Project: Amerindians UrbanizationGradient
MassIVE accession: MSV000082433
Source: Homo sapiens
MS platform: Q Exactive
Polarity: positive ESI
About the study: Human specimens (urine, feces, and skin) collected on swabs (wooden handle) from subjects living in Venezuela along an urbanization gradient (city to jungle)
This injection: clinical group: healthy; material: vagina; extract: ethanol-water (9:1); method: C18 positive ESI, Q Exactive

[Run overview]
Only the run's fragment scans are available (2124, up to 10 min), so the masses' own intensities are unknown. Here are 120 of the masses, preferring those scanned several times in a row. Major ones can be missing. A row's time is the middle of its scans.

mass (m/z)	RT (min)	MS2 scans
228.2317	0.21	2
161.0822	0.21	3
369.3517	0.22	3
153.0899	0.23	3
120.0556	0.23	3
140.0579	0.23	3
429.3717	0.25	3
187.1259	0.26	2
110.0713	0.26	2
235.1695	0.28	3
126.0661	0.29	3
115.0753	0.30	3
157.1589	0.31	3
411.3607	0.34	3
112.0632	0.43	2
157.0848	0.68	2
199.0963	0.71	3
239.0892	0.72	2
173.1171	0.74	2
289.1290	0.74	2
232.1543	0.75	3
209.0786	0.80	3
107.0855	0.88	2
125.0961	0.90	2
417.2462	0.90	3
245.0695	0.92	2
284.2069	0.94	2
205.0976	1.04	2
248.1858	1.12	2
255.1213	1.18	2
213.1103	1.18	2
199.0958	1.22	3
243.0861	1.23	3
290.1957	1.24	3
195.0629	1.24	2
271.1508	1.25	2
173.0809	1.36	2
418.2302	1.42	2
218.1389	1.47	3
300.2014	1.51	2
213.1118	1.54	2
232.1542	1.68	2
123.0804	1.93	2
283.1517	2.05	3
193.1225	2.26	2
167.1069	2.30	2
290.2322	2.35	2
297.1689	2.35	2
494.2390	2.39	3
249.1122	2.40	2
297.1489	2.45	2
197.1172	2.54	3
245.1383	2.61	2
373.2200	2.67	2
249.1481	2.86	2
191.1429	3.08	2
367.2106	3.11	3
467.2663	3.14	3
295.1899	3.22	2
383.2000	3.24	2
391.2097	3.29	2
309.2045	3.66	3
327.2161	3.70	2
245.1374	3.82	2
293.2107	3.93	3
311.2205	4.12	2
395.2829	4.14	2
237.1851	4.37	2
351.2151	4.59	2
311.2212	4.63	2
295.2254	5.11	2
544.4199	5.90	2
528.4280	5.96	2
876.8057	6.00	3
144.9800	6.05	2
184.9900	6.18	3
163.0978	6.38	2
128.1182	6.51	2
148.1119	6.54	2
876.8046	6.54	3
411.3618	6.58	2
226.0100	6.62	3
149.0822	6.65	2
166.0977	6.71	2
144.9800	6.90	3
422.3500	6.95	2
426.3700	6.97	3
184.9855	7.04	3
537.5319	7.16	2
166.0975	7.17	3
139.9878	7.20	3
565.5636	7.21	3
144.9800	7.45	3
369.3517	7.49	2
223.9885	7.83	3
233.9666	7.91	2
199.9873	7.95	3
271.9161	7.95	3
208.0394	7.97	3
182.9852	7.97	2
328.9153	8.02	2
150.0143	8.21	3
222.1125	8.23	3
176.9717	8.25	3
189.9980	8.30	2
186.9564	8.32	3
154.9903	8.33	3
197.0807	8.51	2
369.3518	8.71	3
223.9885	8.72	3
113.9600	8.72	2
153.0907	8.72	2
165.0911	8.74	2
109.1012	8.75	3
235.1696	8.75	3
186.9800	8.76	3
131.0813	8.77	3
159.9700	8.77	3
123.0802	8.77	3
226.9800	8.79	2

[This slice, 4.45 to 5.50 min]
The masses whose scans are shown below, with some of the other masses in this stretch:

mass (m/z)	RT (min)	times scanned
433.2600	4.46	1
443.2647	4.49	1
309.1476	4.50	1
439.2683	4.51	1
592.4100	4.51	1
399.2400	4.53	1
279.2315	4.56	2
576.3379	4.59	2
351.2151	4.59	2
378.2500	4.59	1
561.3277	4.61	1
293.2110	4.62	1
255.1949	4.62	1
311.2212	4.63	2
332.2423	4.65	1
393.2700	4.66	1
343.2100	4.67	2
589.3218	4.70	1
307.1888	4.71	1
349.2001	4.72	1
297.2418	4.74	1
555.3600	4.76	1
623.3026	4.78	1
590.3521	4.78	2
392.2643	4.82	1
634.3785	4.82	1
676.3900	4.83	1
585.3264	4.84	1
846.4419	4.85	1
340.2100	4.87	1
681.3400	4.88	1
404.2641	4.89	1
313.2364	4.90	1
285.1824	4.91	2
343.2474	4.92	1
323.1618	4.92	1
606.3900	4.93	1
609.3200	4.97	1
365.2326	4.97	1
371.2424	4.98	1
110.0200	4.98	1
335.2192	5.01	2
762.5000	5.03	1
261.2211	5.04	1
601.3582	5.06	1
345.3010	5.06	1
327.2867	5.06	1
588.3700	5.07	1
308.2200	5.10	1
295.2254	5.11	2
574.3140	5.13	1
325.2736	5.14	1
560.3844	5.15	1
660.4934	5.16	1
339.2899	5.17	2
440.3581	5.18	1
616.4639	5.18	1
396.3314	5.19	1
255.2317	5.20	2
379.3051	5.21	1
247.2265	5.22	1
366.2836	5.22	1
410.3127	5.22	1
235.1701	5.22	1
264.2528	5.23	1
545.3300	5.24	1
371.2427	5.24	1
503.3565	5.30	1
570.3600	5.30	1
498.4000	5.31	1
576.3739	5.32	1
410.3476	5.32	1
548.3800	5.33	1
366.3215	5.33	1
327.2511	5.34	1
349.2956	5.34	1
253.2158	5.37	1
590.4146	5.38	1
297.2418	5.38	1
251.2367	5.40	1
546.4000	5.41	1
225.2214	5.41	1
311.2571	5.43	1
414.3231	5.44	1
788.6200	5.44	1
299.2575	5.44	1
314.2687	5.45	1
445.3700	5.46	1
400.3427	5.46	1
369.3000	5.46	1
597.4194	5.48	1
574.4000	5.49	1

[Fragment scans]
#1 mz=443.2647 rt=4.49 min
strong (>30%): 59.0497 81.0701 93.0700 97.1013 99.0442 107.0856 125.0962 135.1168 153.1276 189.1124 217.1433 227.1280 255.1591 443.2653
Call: The ion is C23H39O8+. Confidence 0.93.
Assigned peaks: 59.0497 C3H7O+; 81.0701 C6H9+; 93.0700 C7H9+; 97.1013 C7H13+; 99.0442 C5H7O2+; 107.0856 C8H11+; 135.1168 C10H15+; 153.1276 C10H17O+; 189.1124 C9H17O4+; 217.1433 C11H21O4+; 227.1280 C12H19O4+; 255.1591 C14H23O4+; 443.2653 precursor

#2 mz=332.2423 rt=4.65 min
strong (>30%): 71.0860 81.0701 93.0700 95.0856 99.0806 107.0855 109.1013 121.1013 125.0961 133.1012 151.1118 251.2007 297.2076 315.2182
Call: C17H34NO5+; most likely C17H30O5 as [M+NH4]+. No structure assigned. Confidence 0.96.
Assigned peaks: 71.0860 C5H11+; 81.0701 C6H9+; 93.0700 C7H9+; 95.0856 C7H11+; 99.0806 C6H11O+; 107.0855 C8H11+; 109.1013 C8H13+; 151.1118 C10H15O+; 251.2007 C16H27O2+; 297.2076 C17H29O4+ (loss of H2O + NH3); 315.2182 C17H31O5+ (loss of NH3)

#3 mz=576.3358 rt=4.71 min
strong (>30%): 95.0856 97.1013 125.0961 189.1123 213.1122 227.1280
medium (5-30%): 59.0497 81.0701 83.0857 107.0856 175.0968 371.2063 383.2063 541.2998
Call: Neutral losses: H2O + NH3 to 541.2998. By mass alone: 107.0856 C8H11+, 97.1013 C7H13+, 95.0856 C7H11+, 83.0857 C6H11+, 81.0701 C6H9+, 59.0497 C3H7O+. Ranked ion formulas (unconfirmed): C28H50NO11+ 0.23; C32H50NO6S+ 0.13.

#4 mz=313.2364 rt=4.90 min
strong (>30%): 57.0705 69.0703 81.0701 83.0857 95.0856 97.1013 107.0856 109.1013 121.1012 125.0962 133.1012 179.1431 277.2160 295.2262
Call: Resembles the [M+H]+ spectrum of FA 18:2 (m/z 281.2475); the precursor differs by +O2. (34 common, 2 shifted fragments) Likely C18H32O4, observed as [M+H]+. Likely change: two more oxygens. The scaffold is a hypothesis.
Assigned peaks: 57.0705 C4H9+; 69.0703 C5H9+; 81.0701 C6H9+; 83.0857 C6H11+; 95.0856 C7H11+; 97.1013 C7H13+; 107.0856 C8H11+; 109.1013 C8H13+; 179.1431 C12H19O+; 277.2160 C18H29O2+ (loss of 2 H2O); 295.2262 C18H31O3+ (loss of H2O)

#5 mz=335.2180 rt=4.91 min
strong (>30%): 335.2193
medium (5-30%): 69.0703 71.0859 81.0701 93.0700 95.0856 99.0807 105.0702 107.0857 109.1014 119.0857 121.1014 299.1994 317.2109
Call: The ion is C18H32NaO4+. This ion alone may not settle the call. Confidence 0.93.
Assigned peaks: 69.0703 C5H9+; 71.0859 C5H11+; 81.0701 C6H9+; 93.0700 C7H9+; 95.0856 C7H11+; 99.0807 C6H11O+; 105.0702 C8H9+; 107.0857 C8H11+; 109.1014 C8H13+; 119.0857 C9H11+; 335.2193 precursor

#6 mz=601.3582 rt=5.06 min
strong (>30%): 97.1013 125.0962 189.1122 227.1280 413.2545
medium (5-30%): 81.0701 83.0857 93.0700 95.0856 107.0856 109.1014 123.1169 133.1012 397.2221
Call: The ion is C31H53O11+. This ion alone may not settle the call. Confidence 0.91.
Assigned peaks: 81.0701 C6H9+; 83.0857 C6H11+; 93.0700 C7H9+; 95.0856 C7H11+; 97.1013 C7H13+; 107.0856 C8H11+; 109.1014 C8H13+; 123.1169 C9H15+; 189.1122 C9H17O4+; 227.1280 C12H19O4+; 397.2221 C21H33O7+; 413.2545 C22H37O7+

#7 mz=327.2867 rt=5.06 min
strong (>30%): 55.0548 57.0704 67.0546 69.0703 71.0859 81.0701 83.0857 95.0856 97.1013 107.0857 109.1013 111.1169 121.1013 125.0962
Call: By mass alone: 111.1169 C8H15+, 109.1013 C8H13+, 107.0857 C8H11+, 97.1013 C7H13+, 95.0856 C7H11+, 83.0857 C6H11+, 81.0701 C6H9+, 71.0859 C5H11+, 69.0703 C5H9+, 67.0546 C5H7+, 57.0704 C4H9+, 55.0548 C4H7+.

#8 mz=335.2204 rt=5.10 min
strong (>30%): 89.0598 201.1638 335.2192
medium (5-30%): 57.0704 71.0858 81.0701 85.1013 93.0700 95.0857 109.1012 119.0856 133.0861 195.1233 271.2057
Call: Neutral losses: CH2O2 + H2O to 271.2057. Ranked ion formulas (unconfirmed): C20H31O4+ 0.89. If right, neutral C20H30O4, [M+H]+. Under C20H31O4+: peaks explained: 271.2057 C19H27O+, 201.1638 C15H21+, 119.0856 C9H11+, 109.1012 C8H13+, 95.0857 C7H11+, 93.0700 C7H9+, 85.1013 C6H13+, 81.0701 C6H9+, 71.0858 C5H11+, 57.0704 C4H9+. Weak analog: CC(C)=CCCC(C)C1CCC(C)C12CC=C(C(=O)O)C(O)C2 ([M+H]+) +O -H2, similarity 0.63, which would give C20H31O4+.

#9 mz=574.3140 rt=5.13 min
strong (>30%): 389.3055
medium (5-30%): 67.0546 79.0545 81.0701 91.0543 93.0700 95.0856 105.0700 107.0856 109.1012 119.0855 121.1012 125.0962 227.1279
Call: The ion is C28H49NO9P+. Confidence 0.99. Likely class: Glycerophospholipids.
Assigned peaks: 67.0546 C5H7+; 79.0545 C6H7+; 81.0701 C6H9+; 91.0543 C7H7+; 93.0700 C7H9+; 95.0856 C7H11+; 105.0700 C8H9+; 107.0856 C8H11+; 109.1012 C8H13+; 119.0855 C9H11+; 227.1279 C12H19O4+; 389.3055 C25H41O3+

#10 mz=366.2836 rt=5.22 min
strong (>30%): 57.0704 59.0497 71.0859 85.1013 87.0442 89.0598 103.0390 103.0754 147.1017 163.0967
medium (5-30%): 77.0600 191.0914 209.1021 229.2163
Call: C18H40NO6+; most likely C18H36O6 as [M+NH4]+. No structure assigned. Confidence 0.98. Likely class: Carboxylic acids and derivatives.
Assigned peaks: 57.0704 C4H9+; 59.0497 C3H7O+; 71.0859 C5H11+; 77.0600 C3H9O2+; 85.1013 C6H13+; 87.0442 C4H7O2+; 89.0598 C4H9O2+; 103.0390 C4H7O3+; 103.0754 C5H11O2+; 147.1017 C7H15O3+; 163.0967 C7H15O4+; 191.0914 C8H15O5+; 209.1021 C8H17O6+; 229.2163 C14H29O2+
Ranked candidates for C18H36O6 [M+NH4]+: 2-[2-[2-(2-decoxyethoxy)ethoxy]ethoxy]acetic acid, CCCCCCCCCCOCCOCCOCCOCC(=O)O, p=44%; other, p=56%

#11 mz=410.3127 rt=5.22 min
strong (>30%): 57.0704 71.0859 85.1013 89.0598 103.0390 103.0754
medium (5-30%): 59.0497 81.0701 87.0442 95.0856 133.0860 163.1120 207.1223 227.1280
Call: C20H44NO7+; most likely C20H40O7 as [M+NH4]+. No structure assigned. Confidence 0.94.
Assigned peaks: 57.0704 C4H9+; 59.0497 C3H7O+; 71.0859 C5H11+; 81.0701 C6H9+; 85.1013 C6H13+; 87.0442 C4H7O2+; 89.0598 C4H9O2+; 95.0856 C7H11+; 103.0390 C4H7O3+; 103.0754 C5H11O2+; 163.1120 C11H15O+; 207.1223 C9H19O5+
Ranked candidates for C20H40O7 [M+NH4]+: 2-[2-[2-[2-(2-decoxyethoxy)ethoxy]ethoxy]ethoxy]acetic acid, CCCCCCCCCCOCCOCCOCCOCCOCC(=O)O, p=27%; other, p=73%

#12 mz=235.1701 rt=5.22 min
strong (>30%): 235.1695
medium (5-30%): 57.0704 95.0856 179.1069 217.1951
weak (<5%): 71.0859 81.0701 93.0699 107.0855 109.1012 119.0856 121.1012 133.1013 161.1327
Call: C15H23O2+; most likely C15H22O2 as [M+H]+. No structure assigned. Confidence 0.99.
Assigned peaks: 57.0704 C4H9+; 71.0859 C5H11+; 81.0701 C6H9+; 93.0699 C7H9+; 95.0856 C7H11+; 107.0855 C8H11+; 109.1012 C8H13+; 119.0856 C9H11+; 161.1327 C12H17+ (loss of C3H6O2); 179.1069 C11H15O2+ (loss of C4H8); 235.1695 precursor
Ranked candidates for C15H22O2 [M+H]+: 3,5-Ditert-butyl-4-hydroxybenzaldehyde, CC(C)(C)c1cc(C=O)cc(C(C)(C)C)c1O, p=19%; 3,5-Di-tert-butylsalicylaldehyde, CC(C)(C)c1cc(C=O)c(O)c(C(C)(C)C)c1, p=13%; 3,5-Di-tert-butylbenzoic acid, CC(C)(C)c1cc(C(=O)O)cc(C(C)(C)C)c1, p=4%; other, p=64%

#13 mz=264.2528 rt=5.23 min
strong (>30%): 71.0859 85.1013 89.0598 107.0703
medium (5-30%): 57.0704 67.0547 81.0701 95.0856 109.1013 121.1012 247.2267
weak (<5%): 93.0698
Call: C14H34NO3+; most likely C14H30O3 as [M+NH4]+. No structure assigned. Confidence 0.99.
Assigned peaks: 57.0704 C4H9+; 67.0547 C5H7+; 71.0859 C5H11+; 81.0701 C6H9+; 85.1013 C6H13+; 93.0698 C7H9+; 95.0856 C7H11+; 107.0703 C4H11O3+; 109.1013 C8H13+; 247.2267 C14H31O3+ (loss of NH3)
Ranked candidates for C14H30O3 [M+NH4]+: 2-(2-decoxyethoxy)ethanol, CCCCCCCCCCOCCOCCO, p=24%; 2-[2-(8-methylnonoxy)ethoxy]ethanol, CC(C)CCCCCCCOCCOCCO, p=8%; 2-[2-(7-methylnonoxy)ethoxy]ethanol, CCC(C)CCCCCCOCCOCCO, p=4%; other, p=64%

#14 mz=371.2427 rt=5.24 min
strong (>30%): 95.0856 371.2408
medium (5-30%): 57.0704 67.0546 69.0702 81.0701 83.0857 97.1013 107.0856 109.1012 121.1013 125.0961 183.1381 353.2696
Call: Ranked ion formulas (unconfirmed): C20H35O6+ 0.78. If right, neutral C20H34O6, [M+H]+. Under C20H35O6+: assigned ions: 183.1381 C11H19O2+, 109.1012 C8H13+, 107.0856 C8H11+, 97.1013 C7H13+, 95.0856 C7H11+, 83.0857 C6H11+, 81.0701 C6H9+, 69.0702 C5H9+, 67.0546 C5H7+, 57.0704 C4H9+.

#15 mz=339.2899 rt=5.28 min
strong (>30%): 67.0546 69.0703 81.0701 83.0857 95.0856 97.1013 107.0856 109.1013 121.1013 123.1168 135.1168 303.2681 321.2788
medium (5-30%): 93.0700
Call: The ion is C21H39O3+. Confidence 1.00. Likely class: Fatty Acyls.
Assigned peaks: 67.0546 C5H7+; 69.0703 C5H9+; 81.0701 C6H9+; 83.0857 C6H11+; 93.0700 C7H9+; 95.0856 C7H11+; 97.1013 C7H13+; 107.0856 C8H11+; 109.1013 C8H13+; 123.1168 C9H15+; 135.1168 C10H15+; 303.2681 C21H35O+ (loss of 2 H2O); 321.2788 C21H37O2+ (loss of H2O)

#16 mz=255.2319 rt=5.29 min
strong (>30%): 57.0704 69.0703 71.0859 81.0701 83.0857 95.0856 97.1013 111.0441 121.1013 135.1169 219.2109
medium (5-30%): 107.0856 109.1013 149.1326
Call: The ion is C16H31O2+. Confidence 1.00. Likely class: Fatty Acyls.
Assigned peaks: 57.0704 C4H9+; 69.0703 C5H9+; 71.0859 C5H11+; 81.0701 C6H9+; 83.0857 C6H11+; 95.0856 C7H11+; 97.1013 C7H13+; 107.0856 C8H11+; 109.1013 C8H13+; 135.1169 C10H15+; 219.2109 C16H27+ (loss of 2 H2O)

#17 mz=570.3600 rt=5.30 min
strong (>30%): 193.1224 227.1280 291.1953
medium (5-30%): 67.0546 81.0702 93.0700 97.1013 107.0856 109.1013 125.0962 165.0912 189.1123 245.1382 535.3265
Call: The ion is C28H53NNaO9+. This ion alone may not settle the call. Confidence 0.95.
Assigned peaks: 67.0546 C5H7+; 81.0702 C6H9+; 93.0700 C7H9+; 97.1013 C7H13+; 107.0856 C8H11+; 109.1013 C8H13+; 165.0912 C10H13O2+; 189.1123 C9H17O4+; 193.1224 C12H17O2+; 227.1280 C12H19O4+; 245.1382 C12H21O5+; 291.1953 C18H27O3+

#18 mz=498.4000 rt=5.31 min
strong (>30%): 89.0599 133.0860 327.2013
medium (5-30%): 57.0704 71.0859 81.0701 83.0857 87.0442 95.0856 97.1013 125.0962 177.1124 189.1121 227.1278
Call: C25H56NO8+; most likely C25H52O8 as [M+NH4]+. No structure assigned. Confidence 0.95. Likely class: Organooxygen compounds.
Assigned peaks: 57.0704 C4H9+; 71.0859 C5H11+; 81.0701 C6H9+; 83.0857 C6H11+; 87.0442 C4H7O2+; 89.0599 C4H9O2+; 95.0856 C7H11+; 97.1013 C7H13+; 177.1124 C8H17O4+; 189.1121 C9H17O4+; 227.1278 C12H19O4+; 327.2013 C14H31O8+
Ranked candidates for C25H52O8 [M+NH4]+: CCCCCCCCCCCOCCOCCOCCOCCOCCOCCOCCO, p=10%; CCCCCCCCCC(C)OCCOCCOCCOCCOCCOCCOCCO (in silico), p=3%; other, p=87%

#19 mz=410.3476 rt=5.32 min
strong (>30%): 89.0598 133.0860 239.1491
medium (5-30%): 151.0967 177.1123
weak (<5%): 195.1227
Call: C21H48NO6+; most likely C21H44O6 as [M+NH4]+. No structure assigned. Confidence 0.99. Likely class: Organooxygen compounds.
Assigned peaks: 151.0967 C6H15O4+; 195.1227 C8H19O5+; 239.1491 C10H23O6+
Ranked candidates for C21H44O6 [M+NH4]+: 2-[2-[2-[2-(2-undecoxyethoxy)ethoxy]ethoxy]ethoxy]ethanol, CCCCCCCCCCCOCCOCCOCCOCCOCCO, p=23%; CCCCCCCCCC(C)OCCOCCOCCOCCOCCO, p=13%; other, p=64%

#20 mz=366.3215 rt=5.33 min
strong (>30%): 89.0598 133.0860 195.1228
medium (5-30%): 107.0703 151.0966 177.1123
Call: C19H44NO5+; most likely C19H40O5 as [M+NH4]+. No structure assigned. Confidence 0.99. Likely class: Organooxygen compounds.
Assigned peaks: 107.0703 C4H11O3+; 151.0966 C6H15O4+; 195.1228 C8H19O5+
Ranked candidates for C19H40O5 [M+NH4]+: 2-[2-[2-(2-undecoxyethoxy)ethoxy]ethoxy]ethanol, CCCCCCCCCCCOCCOCCOCCOCCO, p=49%; other, p=51%

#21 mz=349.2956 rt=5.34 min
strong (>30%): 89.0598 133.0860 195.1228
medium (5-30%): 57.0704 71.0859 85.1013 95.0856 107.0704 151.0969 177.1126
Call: Elutes with scan 20, and the two masses fit one molecule, C19H40O5, as [M+NH4]+ there and [M+H]+ here. [M+H]+ of C19H40O5; a weak lead is 2-[2-[2-(2-undecoxyethoxy)ethoxy]ethoxy]ethanol, CCCCCCCCCCCOCCOCCOCCOCCO or something close to it. Confidence 0.53. Likely class: Organooxygen compounds.
Assigned peaks: 57.0704 C4H9+; 71.0859 C5H11+; 85.1013 C6H13+; 95.0856 C7H11+; 107.0704 C4H11O3+; 151.0969 C6H15O4+; 195.1228 C8H19O5+

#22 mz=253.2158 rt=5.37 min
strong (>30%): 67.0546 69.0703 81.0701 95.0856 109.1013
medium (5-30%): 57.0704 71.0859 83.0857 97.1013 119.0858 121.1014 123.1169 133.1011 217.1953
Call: The ion is C16H29O2+. Confidence 1.00. Likely class: Fatty Acyls.
Assigned peaks: 57.0704 C4H9+; 67.0546 C5H7+; 69.0703 C5H9+; 71.0859 C5H11+; 81.0701 C6H9+; 83.0857 C6H11+; 95.0856 C7H11+; 97.1013 C7H13+; 109.1013 C8H13+; 119.0858 C9H11+; 123.1169 C9H15+; 217.1953 C16H25+ (loss of 2 H2O)

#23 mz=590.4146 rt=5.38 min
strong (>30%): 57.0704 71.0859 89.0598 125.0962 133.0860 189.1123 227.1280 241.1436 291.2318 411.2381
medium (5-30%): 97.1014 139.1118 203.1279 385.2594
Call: By mass alone: 97.1014 C7H13+, 89.0598 C4H9O2+, 71.0859 C5H11+, 57.0704 C4H9+.

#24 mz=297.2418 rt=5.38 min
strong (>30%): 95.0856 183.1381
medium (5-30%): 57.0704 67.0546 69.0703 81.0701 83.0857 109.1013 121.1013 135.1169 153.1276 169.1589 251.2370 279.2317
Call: The ion is C18H33O3+. Confidence 1.00.
Assigned peaks: 57.0704 C4H9+; 67.0546 C5H7+; 69.0703 C5H9+; 81.0701 C6H9+; 83.0857 C6H11+; 95.0856 C7H11+; 109.1013 C8H13+; 135.1169 C10H15+; 153.1276 C10H17O+; 169.1589 C11H21O+; 183.1381 C11H19O2+; 251.2370 C17H31O+ (loss of CH2O2); 279.2317 C18H31O2+ (loss of H2O)

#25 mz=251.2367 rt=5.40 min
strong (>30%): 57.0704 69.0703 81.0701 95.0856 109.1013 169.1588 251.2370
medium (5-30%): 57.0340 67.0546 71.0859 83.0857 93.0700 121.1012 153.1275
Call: The ion is C17H31O+. Confidence 1.00. Likely class: Organooxygen compounds.
Assigned peaks: 57.0340 C3H5O+; 57.0704 C4H9+; 67.0546 C5H7+; 69.0703 C5H9+; 71.0859 C5H11+; 81.0701 C6H9+; 83.0857 C6H11+; 93.0700 C7H9+; 95.0856 C7H11+; 109.1013 C8H13+; 153.1275 C10H17O+ (loss of C7H14); 169.1588 C11H21O+ (loss of C6H10); 251.2370 precursor

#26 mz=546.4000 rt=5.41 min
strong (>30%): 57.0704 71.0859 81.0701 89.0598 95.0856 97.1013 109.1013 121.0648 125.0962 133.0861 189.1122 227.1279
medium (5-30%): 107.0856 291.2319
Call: C29H56NO8+; most likely C29H52O8 as [M+NH4]+. No structure assigned. Confidence 0.92.
Assigned peaks: 57.0704 C4H9+; 71.0859 C5H11+; 81.0701 C6H9+; 95.0856 C7H11+; 97.1013 C7H13+; 107.0856 C8H11+; 109.1013 C8H13+; 121.0648 C8H9O+; 189.1122 C9H17O4+; 227.1279 C12H19O4+; 291.2319 C19H31O2+
Ranked candidates for C29H52O8 [M+NH4]+: CCCCCCCCCc1ccc(OCCOCCOCCOCCOCCOCCOCCO)cc1, p=10%; other, p=90%

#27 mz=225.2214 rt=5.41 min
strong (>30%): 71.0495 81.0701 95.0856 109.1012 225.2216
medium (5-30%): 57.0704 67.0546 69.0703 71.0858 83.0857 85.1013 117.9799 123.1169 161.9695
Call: The ion is C15H29O+. Confidence 1.00.
Assigned peaks: 57.0704 C4H9+; 67.0546 C5H7+; 69.0703 C5H9+; 71.0495 C4H7O+; 71.0858 C5H11+; 81.0701 C6H9+; 83.0857 C6H11+; 85.1013 C6H13+; 95.0856 C7H11+; 109.1012 C8H13+; 123.1169 C9H15+; 225.2216 precursor
Ranked candidates: pentadec-2-en-4-one, CC=CC(=O)CCCCCCCCCCC as [M+H]+, p=8%; 2-hydroxypentadecan-4-one, CCCCCCCCCCCC(=O)CC(C)O as [M+H-H2O]+, p=4%; 1-hydroxypentadecan-4-one, CCCCCCCCCCCC(=O)CCCO as [M+H-H2O]+, p=3%; pentadec-3-en-2-one, CCCCCCCCCCCC=CC(C)=O as [M+H]+, p=3%; other, p=82%

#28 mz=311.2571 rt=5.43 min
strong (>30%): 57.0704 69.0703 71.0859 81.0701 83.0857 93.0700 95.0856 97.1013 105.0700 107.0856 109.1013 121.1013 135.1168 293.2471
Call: The ion is C19H35O3+. Confidence 1.00.
Assigned peaks: 57.0704 C4H9+; 69.0703 C5H9+; 71.0859 C5H11+; 81.0701 C6H9+; 83.0857 C6H11+; 93.0700 C7H9+; 95.0856 C7H11+; 97.1013 C7H13+; 105.0700 C8H9+; 107.0856 C8H11+; 109.1013 C8H13+; 135.1168 C10H15+; 293.2471 C19H33O2+ (loss of H2O)

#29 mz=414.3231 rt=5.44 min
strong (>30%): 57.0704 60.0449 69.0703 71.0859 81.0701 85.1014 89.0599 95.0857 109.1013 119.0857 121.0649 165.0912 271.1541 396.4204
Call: The ion is C23H44NO5+. Confidence 1.00.
Assigned peaks: 57.0704 C4H9+; 69.0703 C5H9+; 71.0859 C5H11+; 81.0701 C6H9+; 85.1014 C6H13+; 95.0857 C7H11+; 109.1013 C8H13+; 119.0857 C9H11+; 121.0649 C8H9O+; 165.0912 C10H13O2+; 271.1541 C14H23O5+

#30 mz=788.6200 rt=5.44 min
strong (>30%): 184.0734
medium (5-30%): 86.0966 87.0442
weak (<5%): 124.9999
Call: phosphatidylcholine; PC 36:1; C44H86NO8P; [M+H]+.
Assigned peaks: 86.0966 C5H12N+; 87.0442 C4H7O2+; 124.9999 C2H6O4P+; 184.0734 C5H15NO4P+

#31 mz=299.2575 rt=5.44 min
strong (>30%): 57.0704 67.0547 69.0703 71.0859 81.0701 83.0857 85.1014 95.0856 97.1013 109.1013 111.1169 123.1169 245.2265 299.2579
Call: The ion is C18H35O3+. Confidence 1.00.
Assigned peaks: 57.0704 C4H9+; 67.0547 C5H7+; 69.0703 C5H9+; 71.0859 C5H11+; 81.0701 C6H9+; 83.0857 C6H11+; 85.1014 C6H13+; 95.0856 C7H11+; 97.1013 C7H13+; 109.1013 C8H13+; 111.1169 C8H15+; 123.1169 C9H15+; 245.2265 C18H29+ (loss of 3 H2O); 299.2579 precursor

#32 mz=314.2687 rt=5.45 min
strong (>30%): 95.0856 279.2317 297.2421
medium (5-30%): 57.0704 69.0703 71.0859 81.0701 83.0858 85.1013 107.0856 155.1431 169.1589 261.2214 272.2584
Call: The ion is C18H36NO3+. Confidence 1.00.
Assigned peaks: 57.0704 C4H9+; 69.0703 C5H9+; 71.0859 C5H11+; 81.0701 C6H9+; 83.0858 C6H11+; 85.1013 C6H13+; 95.0856 C7H11+; 107.0856 C8H11+; 155.1431 C10H19O+; 169.1589 C11H21O+; 261.2214 C18H29O+ (loss of 2 H2O + NH3); 272.2584 C16H34NO2+ (loss of C2H2O); 279.2317 C18H31O2+ (loss of H2O + NH3); 297.2421 C18H33O3+ (loss of NH3)

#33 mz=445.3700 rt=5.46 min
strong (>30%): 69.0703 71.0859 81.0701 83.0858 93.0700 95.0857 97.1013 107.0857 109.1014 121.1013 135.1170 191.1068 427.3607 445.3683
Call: The ion is C29H49O3+. Confidence 1.00.
Assigned peaks: 69.0703 C5H9+; 71.0859 C5H11+; 81.0701 C6H9+; 83.0858 C6H11+; 93.0700 C7H9+; 95.0857 C7H11+; 97.1013 C7H13+; 107.0857 C8H11+; 109.1014 C8H13+; 135.1170 C10H15+; 191.1068 C12H15O2+; 445.3683 precursor

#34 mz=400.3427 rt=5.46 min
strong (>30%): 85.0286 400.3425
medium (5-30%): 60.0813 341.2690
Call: The ion is C23H46NO4+. Confidence 1.00. Likely class: Fatty Acyls.
Assigned peaks: 60.0813 C3H10N+; 85.0286 C4H5O2+; 341.2690 C20H37O4+ (loss of C3H9N); 400.3425 precursor

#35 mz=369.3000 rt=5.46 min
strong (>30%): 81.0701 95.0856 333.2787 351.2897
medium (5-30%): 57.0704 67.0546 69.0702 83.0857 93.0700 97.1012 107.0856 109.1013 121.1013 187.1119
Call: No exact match. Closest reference: FA 18:2 ([M+H]+ 281.2475), shifted by +88.0524 (+C4H8O2). 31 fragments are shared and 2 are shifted. Ion C22H41O4+, neutral C22H40O4. Treat the relationship as a lead only.
Assigned peaks: 57.0704 C4H9+; 67.0546 C5H7+; 69.0702 C5H9+; 81.0701 C6H9+; 83.0857 C6H11+; 93.0700 C7H9+; 95.0856 C7H11+; 97.1012 C7H13+; 107.0856 C8H11+; 109.1013 C8H13+; 333.2787 C22H37O2+ (loss of 2 H2O); 351.2897 C22H39O3+ (loss of H2O)

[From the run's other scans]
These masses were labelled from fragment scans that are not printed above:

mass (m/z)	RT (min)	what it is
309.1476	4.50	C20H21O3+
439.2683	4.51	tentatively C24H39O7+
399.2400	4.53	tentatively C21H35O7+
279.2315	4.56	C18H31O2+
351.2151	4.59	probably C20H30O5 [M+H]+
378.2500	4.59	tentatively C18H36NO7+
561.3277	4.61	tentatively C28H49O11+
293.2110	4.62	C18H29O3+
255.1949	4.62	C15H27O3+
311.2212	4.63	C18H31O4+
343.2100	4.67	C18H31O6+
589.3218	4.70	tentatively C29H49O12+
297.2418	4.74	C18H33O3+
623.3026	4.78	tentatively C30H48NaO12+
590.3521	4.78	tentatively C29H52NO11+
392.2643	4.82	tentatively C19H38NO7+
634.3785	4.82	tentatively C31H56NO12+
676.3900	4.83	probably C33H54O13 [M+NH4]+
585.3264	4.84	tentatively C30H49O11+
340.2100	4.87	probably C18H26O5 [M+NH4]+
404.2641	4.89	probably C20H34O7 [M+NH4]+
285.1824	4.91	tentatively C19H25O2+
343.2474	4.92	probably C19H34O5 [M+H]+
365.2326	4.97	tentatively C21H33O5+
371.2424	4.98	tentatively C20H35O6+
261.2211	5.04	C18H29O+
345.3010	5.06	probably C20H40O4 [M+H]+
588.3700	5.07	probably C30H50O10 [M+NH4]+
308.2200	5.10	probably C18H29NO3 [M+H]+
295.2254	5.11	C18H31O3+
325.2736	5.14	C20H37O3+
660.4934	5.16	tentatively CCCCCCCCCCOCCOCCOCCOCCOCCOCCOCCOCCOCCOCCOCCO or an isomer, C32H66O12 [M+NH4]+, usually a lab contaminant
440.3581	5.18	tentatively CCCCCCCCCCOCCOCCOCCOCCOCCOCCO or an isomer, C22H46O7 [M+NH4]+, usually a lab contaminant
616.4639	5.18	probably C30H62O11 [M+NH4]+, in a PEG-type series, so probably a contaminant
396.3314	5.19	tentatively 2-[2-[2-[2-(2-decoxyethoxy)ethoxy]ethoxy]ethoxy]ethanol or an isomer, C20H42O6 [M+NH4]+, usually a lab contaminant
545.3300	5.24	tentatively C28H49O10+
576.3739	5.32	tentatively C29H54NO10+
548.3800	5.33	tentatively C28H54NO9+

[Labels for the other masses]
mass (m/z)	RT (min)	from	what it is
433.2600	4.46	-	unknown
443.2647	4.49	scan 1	C23H39O8+
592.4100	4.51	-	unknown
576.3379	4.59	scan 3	unknown
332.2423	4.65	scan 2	probably C17H30O5 [M+NH4]+
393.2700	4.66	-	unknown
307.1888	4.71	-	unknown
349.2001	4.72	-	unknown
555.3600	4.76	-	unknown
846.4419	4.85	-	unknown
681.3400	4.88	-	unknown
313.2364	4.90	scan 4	probably C18H32O4 [M+H]+
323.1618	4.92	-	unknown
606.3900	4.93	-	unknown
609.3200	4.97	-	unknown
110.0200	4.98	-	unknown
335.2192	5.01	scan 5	probably C18H32NaO4+
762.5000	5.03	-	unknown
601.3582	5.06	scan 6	probably C31H53O11+
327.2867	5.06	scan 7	unknown
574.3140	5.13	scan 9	C28H49NO9P+
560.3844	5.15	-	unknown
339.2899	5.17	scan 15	C21H39O3+
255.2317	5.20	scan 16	C16H31O2+
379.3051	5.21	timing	probably [M+H]+ of the molecule that gives 396.3314 (C20H42O6), usually a lab contaminant
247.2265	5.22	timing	probably [M+H]+ of the molecule that gives 264.2528 (C14H30O3), in a PEG-type series, so probably a contaminant
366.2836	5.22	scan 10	probably C18H36O6 [M+NH4]+
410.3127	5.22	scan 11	probably C20H40O7 [M+NH4]+
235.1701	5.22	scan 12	probably C15H22O2 [M+H]+
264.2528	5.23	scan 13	probably C14H30O3 [M+NH4]+, in a PEG-type series, so probably a contaminant
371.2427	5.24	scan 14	unknown
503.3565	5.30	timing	probably [M+Na]+ of the molecule that gives 498.4000 (C25H52O8)
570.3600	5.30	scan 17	probably C28H53NNaO9+
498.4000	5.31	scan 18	probably C25H52O8 [M+NH4]+
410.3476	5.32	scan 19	probably C21H44O6 [M+NH4]+
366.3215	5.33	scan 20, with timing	probably [M+NH4]+ of the molecule that gives 349.2956 (C19H40O5), usually a lab contaminant
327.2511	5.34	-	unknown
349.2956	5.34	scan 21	tentatively 2-[2-[2-(2-undecoxyethoxy)ethoxy]ethoxy]ethanol or an isomer, C19H40O5 [M+H]+, usually a lab contaminant
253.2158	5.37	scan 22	C16H29O2+
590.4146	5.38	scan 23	unknown
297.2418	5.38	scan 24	C18H33O3+
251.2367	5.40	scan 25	C17H31O+
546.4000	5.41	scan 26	probably C29H52O8 [M+NH4]+
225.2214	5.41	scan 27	C15H29O+
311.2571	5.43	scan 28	C19H35O3+
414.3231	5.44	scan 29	C23H44NO5+
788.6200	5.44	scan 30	PC 36:1, C44H86NO8P [M+H]+
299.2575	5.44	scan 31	C18H35O3+
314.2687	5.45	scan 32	C18H36NO3+
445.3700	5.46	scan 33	C29H49O3+
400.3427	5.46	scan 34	C23H46NO4+
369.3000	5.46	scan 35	probably C22H40O4 [M+H]+
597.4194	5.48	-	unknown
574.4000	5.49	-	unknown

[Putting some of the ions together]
- At 5.19 min, 2 masses probably come from one molecule, tentatively 2-[2-[2-[2-(2-decoxyethoxy)ethoxy]ethoxy]ethoxy]ethanol or an isomer (C20H42O6), usually a lab contaminant: 396.3314 [M+NH4]+ and 379.3051 [M+H]+.
- At 5.23 min, 2 masses probably come from one molecule, C14H30O3, in a PEG-type series, so probably a contaminant: 264.2528 [M+NH4]+ and 247.2265 [M+H]+.
- At 5.31 min, 2 masses probably come from one molecule, C25H52O8: 498.4000 [M+NH4]+ and 503.3565 [M+Na]+.
- At 5.34 min, 2 masses probably come from one molecule, tentatively 2-[2-[2-(2-undecoxyethoxy)ethoxy]ethoxy]ethanol or an isomer (C19H40O5), usually a lab contaminant: 349.2956 [M+H]+ and 366.3215 [M+NH4]+.